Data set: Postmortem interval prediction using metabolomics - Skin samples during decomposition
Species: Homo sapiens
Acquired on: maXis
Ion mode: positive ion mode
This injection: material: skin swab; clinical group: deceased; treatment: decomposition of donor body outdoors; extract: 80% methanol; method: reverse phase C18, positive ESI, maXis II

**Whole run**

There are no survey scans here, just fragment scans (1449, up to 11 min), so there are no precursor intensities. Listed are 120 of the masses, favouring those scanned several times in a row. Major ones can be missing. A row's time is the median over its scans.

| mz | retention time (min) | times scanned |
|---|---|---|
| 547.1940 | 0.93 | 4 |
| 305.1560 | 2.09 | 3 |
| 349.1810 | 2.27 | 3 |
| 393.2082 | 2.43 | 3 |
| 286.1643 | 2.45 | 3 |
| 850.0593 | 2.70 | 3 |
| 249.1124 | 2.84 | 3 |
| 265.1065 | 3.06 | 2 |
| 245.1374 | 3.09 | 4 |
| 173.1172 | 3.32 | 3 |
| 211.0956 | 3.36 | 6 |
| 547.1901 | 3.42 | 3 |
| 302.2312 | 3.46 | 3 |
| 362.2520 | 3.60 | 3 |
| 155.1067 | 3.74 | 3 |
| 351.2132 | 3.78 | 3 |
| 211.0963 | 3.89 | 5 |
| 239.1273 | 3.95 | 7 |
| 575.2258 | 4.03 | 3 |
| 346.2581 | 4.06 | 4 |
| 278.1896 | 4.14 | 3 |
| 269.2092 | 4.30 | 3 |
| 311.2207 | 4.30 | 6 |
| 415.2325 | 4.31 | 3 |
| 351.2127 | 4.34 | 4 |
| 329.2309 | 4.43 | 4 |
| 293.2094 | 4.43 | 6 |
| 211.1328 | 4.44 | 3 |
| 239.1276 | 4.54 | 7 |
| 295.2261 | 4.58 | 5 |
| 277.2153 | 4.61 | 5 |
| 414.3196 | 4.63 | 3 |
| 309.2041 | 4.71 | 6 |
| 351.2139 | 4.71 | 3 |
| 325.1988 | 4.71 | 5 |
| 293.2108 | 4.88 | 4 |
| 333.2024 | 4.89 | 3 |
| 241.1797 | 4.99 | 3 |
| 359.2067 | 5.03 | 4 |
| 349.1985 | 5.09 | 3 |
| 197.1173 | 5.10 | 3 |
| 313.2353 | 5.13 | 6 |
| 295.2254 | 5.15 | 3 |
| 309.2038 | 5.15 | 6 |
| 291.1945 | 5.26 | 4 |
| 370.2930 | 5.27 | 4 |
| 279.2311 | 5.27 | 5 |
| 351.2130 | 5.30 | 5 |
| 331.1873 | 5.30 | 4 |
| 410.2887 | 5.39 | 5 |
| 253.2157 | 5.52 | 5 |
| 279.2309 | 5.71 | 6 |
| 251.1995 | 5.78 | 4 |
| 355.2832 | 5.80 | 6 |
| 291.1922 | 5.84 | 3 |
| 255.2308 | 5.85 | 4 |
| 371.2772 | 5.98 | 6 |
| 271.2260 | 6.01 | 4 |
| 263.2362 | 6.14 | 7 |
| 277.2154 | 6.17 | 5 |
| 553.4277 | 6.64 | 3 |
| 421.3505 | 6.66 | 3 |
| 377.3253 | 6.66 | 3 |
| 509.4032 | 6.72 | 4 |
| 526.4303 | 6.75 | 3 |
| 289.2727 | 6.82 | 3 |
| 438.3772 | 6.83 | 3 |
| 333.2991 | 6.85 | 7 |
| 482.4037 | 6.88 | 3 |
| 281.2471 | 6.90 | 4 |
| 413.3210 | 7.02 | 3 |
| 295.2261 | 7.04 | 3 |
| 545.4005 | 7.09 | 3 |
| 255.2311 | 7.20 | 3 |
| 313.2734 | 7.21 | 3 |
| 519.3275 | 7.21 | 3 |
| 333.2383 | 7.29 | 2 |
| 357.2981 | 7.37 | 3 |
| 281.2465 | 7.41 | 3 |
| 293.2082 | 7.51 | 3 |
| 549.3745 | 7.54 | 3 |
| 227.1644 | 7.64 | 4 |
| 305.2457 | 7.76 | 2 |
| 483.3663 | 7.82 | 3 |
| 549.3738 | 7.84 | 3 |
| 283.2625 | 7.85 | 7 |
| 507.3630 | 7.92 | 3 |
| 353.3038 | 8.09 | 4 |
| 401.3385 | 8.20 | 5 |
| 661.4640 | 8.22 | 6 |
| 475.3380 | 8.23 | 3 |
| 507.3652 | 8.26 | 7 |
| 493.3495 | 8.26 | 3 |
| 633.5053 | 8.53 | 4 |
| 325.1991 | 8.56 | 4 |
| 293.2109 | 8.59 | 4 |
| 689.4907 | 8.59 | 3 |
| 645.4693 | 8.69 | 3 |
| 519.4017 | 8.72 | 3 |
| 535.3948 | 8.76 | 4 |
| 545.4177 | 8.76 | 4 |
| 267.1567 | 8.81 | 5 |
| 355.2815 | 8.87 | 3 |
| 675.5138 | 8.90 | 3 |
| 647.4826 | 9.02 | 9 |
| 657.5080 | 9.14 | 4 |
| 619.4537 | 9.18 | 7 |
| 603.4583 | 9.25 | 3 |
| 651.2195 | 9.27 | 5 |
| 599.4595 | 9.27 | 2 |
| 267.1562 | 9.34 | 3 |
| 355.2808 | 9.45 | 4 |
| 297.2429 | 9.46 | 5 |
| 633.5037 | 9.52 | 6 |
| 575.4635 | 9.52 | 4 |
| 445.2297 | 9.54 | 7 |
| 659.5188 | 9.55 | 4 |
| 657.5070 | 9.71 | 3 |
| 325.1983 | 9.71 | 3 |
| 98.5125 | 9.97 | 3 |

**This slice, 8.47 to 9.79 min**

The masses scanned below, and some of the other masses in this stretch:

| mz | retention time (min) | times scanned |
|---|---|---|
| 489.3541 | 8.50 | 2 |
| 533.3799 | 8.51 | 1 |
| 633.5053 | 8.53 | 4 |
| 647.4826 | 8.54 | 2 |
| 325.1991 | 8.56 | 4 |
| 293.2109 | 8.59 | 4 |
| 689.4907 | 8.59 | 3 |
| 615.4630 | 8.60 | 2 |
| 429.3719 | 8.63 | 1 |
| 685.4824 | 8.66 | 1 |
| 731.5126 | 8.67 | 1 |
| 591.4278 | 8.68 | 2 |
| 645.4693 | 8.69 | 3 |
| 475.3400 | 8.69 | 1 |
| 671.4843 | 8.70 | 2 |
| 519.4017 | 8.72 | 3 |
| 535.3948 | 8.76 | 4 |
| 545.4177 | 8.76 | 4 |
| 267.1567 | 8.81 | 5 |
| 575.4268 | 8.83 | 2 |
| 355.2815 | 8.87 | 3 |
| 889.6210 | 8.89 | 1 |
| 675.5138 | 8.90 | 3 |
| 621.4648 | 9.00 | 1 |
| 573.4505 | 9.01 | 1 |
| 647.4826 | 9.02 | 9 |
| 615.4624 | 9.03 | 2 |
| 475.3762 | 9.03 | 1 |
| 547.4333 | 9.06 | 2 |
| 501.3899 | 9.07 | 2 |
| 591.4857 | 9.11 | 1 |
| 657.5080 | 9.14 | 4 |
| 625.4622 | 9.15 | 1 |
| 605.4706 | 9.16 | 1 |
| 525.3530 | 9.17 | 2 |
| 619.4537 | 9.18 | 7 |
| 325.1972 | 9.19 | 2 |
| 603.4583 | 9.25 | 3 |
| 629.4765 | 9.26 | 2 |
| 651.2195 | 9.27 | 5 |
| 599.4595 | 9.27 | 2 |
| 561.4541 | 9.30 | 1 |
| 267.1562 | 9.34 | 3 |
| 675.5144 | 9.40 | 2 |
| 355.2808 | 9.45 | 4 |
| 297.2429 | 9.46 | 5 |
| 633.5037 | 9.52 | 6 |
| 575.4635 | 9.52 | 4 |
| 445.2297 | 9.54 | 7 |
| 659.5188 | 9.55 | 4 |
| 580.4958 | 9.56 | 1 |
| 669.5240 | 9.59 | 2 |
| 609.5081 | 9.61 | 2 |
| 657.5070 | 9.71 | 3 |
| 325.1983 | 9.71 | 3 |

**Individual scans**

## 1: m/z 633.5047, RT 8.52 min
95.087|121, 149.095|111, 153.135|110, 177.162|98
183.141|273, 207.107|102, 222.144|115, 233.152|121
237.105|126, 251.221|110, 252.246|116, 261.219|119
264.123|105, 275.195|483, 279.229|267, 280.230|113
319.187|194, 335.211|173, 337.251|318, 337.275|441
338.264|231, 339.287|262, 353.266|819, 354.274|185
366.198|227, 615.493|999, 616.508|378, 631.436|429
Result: Ion formula probably C39H69O6+.
Peak assignments:
  m/z 95.087 C7H11+
  m/z 149.095 C10H13O+
  m/z 177.162 C13H21+
  m/z 233.152 C15H21O2+
  m/z 261.219 C18H29O+
  m/z 279.229 C18H31O2+
  m/z 337.251 C24H33O+
  m/z 337.275 C21H37O3+
  m/z 339.287 C21H39O3+
  m/z 353.266 C21H37O4+
  m/z 615.493 C39H67O5+ (loss of H2O)

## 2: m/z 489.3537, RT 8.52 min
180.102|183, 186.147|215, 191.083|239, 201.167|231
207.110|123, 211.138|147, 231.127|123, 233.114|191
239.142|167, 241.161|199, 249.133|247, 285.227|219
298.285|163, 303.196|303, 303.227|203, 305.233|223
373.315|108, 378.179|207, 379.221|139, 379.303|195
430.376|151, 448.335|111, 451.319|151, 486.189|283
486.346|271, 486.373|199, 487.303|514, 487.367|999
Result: Ion formula probably C28H50NaO5+. This scan alone may not settle the call.

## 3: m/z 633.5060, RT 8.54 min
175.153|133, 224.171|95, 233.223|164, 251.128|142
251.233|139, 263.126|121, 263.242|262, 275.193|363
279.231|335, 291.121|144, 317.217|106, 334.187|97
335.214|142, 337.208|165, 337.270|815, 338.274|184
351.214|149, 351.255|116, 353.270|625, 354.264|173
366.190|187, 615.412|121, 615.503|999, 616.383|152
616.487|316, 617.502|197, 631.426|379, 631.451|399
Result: Ion formula probably C39H69O6+. Some main peaks are unassigned, so the spectrum may be mixed.

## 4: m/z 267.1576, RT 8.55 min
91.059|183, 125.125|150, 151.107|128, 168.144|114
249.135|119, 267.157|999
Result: Ion formula probably C15H23O4+. This scan alone may not settle the call.

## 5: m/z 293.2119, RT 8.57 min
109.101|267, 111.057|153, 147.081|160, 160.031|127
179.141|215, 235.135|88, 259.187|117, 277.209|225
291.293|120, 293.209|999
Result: Ion formula probably C18H29O3+. This scan alone may not settle the call.

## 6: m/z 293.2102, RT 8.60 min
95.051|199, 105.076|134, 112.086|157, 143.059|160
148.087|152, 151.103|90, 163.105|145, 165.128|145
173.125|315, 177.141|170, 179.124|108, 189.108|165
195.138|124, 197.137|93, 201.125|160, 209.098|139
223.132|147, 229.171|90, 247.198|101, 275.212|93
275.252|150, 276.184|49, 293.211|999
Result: Ion formula probably C18H29O3+. This scan alone may not settle the call. Some main peaks are unassigned, so the spectrum may be mixed.

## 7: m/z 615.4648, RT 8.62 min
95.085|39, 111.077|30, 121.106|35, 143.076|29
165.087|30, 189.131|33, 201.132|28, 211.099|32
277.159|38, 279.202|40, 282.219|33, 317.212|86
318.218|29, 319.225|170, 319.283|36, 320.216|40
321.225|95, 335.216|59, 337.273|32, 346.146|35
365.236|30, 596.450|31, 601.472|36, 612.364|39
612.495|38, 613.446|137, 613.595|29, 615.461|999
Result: No confident formula. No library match.

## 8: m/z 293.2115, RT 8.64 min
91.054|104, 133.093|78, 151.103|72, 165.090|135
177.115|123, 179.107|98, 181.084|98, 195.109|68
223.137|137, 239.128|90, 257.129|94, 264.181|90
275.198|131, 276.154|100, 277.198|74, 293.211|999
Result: Ion formula probably C18H29O3+. This scan alone may not settle the call.

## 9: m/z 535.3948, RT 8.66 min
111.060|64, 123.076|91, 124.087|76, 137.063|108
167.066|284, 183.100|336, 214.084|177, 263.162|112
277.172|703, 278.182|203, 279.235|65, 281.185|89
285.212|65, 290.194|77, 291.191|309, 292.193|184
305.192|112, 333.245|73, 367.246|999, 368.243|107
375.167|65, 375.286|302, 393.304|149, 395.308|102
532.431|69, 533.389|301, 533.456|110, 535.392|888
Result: Ion formula probably C30H56NaO6+. Another ion of the same compound would help confirm this. (p = 0.66).
Peak assignments:
  m/z 123.076 C6H12NaO+
  m/z 279.235 C18H31O2+
  m/z 291.191 C16H28NaO3+
  m/z 375.286 C22H40NaO3+ (loss of C8H16O3)
  m/z 393.304 C24H41O4+
  m/z 535.392 precursor

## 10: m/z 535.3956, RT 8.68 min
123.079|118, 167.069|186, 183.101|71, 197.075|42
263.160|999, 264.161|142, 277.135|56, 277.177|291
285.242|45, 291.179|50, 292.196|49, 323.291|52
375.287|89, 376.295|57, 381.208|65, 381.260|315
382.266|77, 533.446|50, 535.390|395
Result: Ion formula probably C30H56NaO6+. Another ion of the same compound would help confirm this. (p = 0.63).
Peak assignments:
  m/z 183.101 C10H15O3+
  m/z 263.160 C14H24NaO3+
  m/z 277.177 C15H26NaO3+
  m/z 285.242 C17H33O3+
  m/z 291.179 C14H27O6+
  m/z 323.291 C19H40NaO2+
  m/z 375.287 C22H40NaO3+ (loss of C8H16O3)

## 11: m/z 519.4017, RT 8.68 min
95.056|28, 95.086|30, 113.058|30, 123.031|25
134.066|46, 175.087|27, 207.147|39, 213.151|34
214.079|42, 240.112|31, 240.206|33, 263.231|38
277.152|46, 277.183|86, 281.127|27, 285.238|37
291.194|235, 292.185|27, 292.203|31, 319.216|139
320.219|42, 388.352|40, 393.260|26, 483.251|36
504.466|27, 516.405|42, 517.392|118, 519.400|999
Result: Ion formula probably C30H56NaO5+. Another ion of the same compound would help confirm this.

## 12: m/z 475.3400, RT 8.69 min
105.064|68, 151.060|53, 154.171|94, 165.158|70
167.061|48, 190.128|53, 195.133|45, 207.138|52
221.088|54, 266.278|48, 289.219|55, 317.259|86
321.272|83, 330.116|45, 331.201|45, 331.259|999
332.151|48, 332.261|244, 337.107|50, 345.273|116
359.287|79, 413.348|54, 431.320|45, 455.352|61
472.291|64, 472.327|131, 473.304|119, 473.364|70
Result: Ion formula probably C29H47O5+. This scan alone may not settle the call. Some main peaks are unassigned, so the spectrum may be mixed.

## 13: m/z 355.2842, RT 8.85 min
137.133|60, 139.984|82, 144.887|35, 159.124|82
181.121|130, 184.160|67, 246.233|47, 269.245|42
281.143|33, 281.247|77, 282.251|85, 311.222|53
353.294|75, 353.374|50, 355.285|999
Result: Ion formula probably C21H39O4+. This scan alone may not settle the call.

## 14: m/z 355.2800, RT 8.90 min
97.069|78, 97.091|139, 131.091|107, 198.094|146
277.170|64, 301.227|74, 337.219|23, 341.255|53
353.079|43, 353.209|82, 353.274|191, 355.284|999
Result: Ion formula probably C21H39O4+. This scan alone may not settle the call.

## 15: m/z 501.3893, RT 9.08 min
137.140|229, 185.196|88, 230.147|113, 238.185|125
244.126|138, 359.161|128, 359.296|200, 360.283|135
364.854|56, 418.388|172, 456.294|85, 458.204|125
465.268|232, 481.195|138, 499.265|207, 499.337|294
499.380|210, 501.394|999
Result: Ion formula probably C30H54NaO4+. Another ion of the same compound would help confirm this.

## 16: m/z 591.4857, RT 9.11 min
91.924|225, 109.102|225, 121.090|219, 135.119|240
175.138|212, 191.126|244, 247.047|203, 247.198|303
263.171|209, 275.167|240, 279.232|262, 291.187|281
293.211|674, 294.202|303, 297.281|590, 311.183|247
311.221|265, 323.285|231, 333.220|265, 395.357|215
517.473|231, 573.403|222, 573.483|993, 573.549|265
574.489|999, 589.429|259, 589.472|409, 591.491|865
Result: Small ions: 135.119 C10H15+, 109.102 C8H13+. No confident formula. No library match.

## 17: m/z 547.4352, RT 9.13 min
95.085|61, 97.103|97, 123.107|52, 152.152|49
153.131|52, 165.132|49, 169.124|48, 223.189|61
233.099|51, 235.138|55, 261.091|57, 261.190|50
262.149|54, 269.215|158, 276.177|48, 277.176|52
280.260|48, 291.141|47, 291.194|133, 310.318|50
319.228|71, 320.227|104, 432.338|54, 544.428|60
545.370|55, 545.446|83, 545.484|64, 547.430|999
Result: Small ions: 169.124 C10H17O2+, 97.103 C7H13+. No confident formula. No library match.

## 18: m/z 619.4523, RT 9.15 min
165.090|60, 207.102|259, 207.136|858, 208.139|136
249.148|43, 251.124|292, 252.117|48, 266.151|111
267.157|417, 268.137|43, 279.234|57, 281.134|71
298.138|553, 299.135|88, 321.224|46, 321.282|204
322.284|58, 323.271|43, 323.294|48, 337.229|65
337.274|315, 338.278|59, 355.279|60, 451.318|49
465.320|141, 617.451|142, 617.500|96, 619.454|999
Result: No confident formula. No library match.

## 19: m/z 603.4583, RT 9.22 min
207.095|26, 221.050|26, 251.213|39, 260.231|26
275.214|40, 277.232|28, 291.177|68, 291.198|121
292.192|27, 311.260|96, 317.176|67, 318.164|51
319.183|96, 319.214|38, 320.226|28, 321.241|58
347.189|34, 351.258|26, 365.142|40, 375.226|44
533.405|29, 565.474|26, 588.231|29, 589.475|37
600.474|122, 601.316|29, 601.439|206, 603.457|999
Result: Ion formula probably C35H64NaO6+. Another ion of the same compound would help confirm this.

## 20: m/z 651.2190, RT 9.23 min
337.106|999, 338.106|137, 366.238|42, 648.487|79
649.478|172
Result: Composition C36H36NaO10+; not identified further. This scan alone may not settle the call. (p = 0.96)

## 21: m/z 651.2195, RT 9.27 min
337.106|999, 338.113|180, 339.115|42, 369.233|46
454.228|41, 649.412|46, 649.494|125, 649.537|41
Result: Composition C36H36NaO10+; not identified further. This scan alone may not settle the call. (p = 0.94)

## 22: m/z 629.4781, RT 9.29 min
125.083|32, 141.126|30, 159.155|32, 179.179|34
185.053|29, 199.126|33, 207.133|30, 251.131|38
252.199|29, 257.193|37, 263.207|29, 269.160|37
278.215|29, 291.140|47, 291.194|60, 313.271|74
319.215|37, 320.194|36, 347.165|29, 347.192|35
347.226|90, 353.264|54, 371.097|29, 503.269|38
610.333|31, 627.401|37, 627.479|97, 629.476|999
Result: Ion formula probably C37H66NaO6+. Another ion of the same compound would help confirm this.

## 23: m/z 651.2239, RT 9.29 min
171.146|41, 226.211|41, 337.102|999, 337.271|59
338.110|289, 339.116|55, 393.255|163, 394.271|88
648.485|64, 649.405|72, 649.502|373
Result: Ion formula probably C36H36NaO10+. This scan alone may not settle the call. (p = 0.87)

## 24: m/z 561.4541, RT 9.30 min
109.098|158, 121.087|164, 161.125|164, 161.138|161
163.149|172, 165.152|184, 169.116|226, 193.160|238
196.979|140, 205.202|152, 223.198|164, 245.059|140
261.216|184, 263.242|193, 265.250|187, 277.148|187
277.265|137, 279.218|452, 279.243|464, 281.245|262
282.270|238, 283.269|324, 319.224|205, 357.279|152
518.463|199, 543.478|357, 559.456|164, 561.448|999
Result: Small ions: 163.149 C12H19+. No confident formula. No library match.

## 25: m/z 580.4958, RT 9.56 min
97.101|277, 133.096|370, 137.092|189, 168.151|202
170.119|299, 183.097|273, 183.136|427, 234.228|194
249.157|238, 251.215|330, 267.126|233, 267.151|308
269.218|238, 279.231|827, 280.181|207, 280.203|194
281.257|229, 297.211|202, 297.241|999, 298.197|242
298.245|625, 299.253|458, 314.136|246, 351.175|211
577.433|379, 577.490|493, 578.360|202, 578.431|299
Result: Small ions: 170.119 C9H16NO2+, 133.096 C5H13N2O2+, 97.101 C7H13+. No confident formula. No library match.

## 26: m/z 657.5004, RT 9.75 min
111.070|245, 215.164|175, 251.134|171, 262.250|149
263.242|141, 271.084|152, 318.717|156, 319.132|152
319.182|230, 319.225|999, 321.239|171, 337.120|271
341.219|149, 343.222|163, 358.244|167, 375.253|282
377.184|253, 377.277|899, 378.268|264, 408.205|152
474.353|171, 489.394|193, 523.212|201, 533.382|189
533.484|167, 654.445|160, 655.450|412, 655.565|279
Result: Ion formula probably C39H70NaO6+. Another ion of the same compound would help confirm this.

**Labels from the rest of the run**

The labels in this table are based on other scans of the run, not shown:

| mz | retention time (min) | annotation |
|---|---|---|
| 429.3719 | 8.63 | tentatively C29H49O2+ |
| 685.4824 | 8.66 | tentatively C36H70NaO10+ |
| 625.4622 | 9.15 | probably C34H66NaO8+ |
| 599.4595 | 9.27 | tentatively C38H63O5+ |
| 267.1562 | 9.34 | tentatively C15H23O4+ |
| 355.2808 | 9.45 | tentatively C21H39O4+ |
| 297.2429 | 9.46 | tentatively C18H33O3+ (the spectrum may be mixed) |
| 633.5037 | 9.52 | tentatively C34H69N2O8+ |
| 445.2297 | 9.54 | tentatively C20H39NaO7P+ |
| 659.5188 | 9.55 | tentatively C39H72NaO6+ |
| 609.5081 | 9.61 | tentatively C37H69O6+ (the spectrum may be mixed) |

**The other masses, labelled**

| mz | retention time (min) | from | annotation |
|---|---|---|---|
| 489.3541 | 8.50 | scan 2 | tentatively C28H50NaO5+ |
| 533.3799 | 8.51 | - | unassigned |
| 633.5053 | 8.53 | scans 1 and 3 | tentatively C39H69O6+ |
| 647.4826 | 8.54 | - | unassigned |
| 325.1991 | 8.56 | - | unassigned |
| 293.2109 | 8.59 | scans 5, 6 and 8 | tentatively C18H29O3+ |
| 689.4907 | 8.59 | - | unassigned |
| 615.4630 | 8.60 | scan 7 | unassigned |
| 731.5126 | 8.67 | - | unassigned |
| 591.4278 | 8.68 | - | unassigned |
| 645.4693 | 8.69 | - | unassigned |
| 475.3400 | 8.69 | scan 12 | tentatively C29H47O5+ (the spectrum may be mixed) |
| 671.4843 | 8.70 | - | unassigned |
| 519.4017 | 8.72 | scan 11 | tentatively C30H56NaO5+ |
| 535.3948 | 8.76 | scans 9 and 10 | tentatively C30H56NaO6+ |
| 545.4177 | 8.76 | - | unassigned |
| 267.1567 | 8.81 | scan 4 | tentatively C15H23O4+ |
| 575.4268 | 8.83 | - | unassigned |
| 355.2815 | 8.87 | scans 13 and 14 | tentatively C21H39O4+ |
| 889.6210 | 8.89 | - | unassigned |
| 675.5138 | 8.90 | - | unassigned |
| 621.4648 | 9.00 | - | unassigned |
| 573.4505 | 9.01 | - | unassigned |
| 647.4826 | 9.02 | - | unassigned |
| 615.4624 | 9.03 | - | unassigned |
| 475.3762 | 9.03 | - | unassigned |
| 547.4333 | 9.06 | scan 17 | unassigned |
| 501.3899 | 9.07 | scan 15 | tentatively C30H54NaO4+ |
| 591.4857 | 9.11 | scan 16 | unassigned |
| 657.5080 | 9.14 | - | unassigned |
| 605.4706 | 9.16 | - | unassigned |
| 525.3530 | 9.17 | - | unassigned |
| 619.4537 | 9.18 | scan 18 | unassigned |
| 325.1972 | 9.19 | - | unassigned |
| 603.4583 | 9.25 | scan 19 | tentatively C35H64NaO6+ |
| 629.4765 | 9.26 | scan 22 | tentatively C37H66NaO6+ |
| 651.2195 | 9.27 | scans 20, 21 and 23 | probably C36H36NaO10+ |
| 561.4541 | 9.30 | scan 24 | unassigned |
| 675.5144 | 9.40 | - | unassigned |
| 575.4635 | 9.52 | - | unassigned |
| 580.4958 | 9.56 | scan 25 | unassigned |
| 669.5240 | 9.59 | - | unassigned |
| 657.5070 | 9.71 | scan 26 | tentatively C39H70NaO6+ |
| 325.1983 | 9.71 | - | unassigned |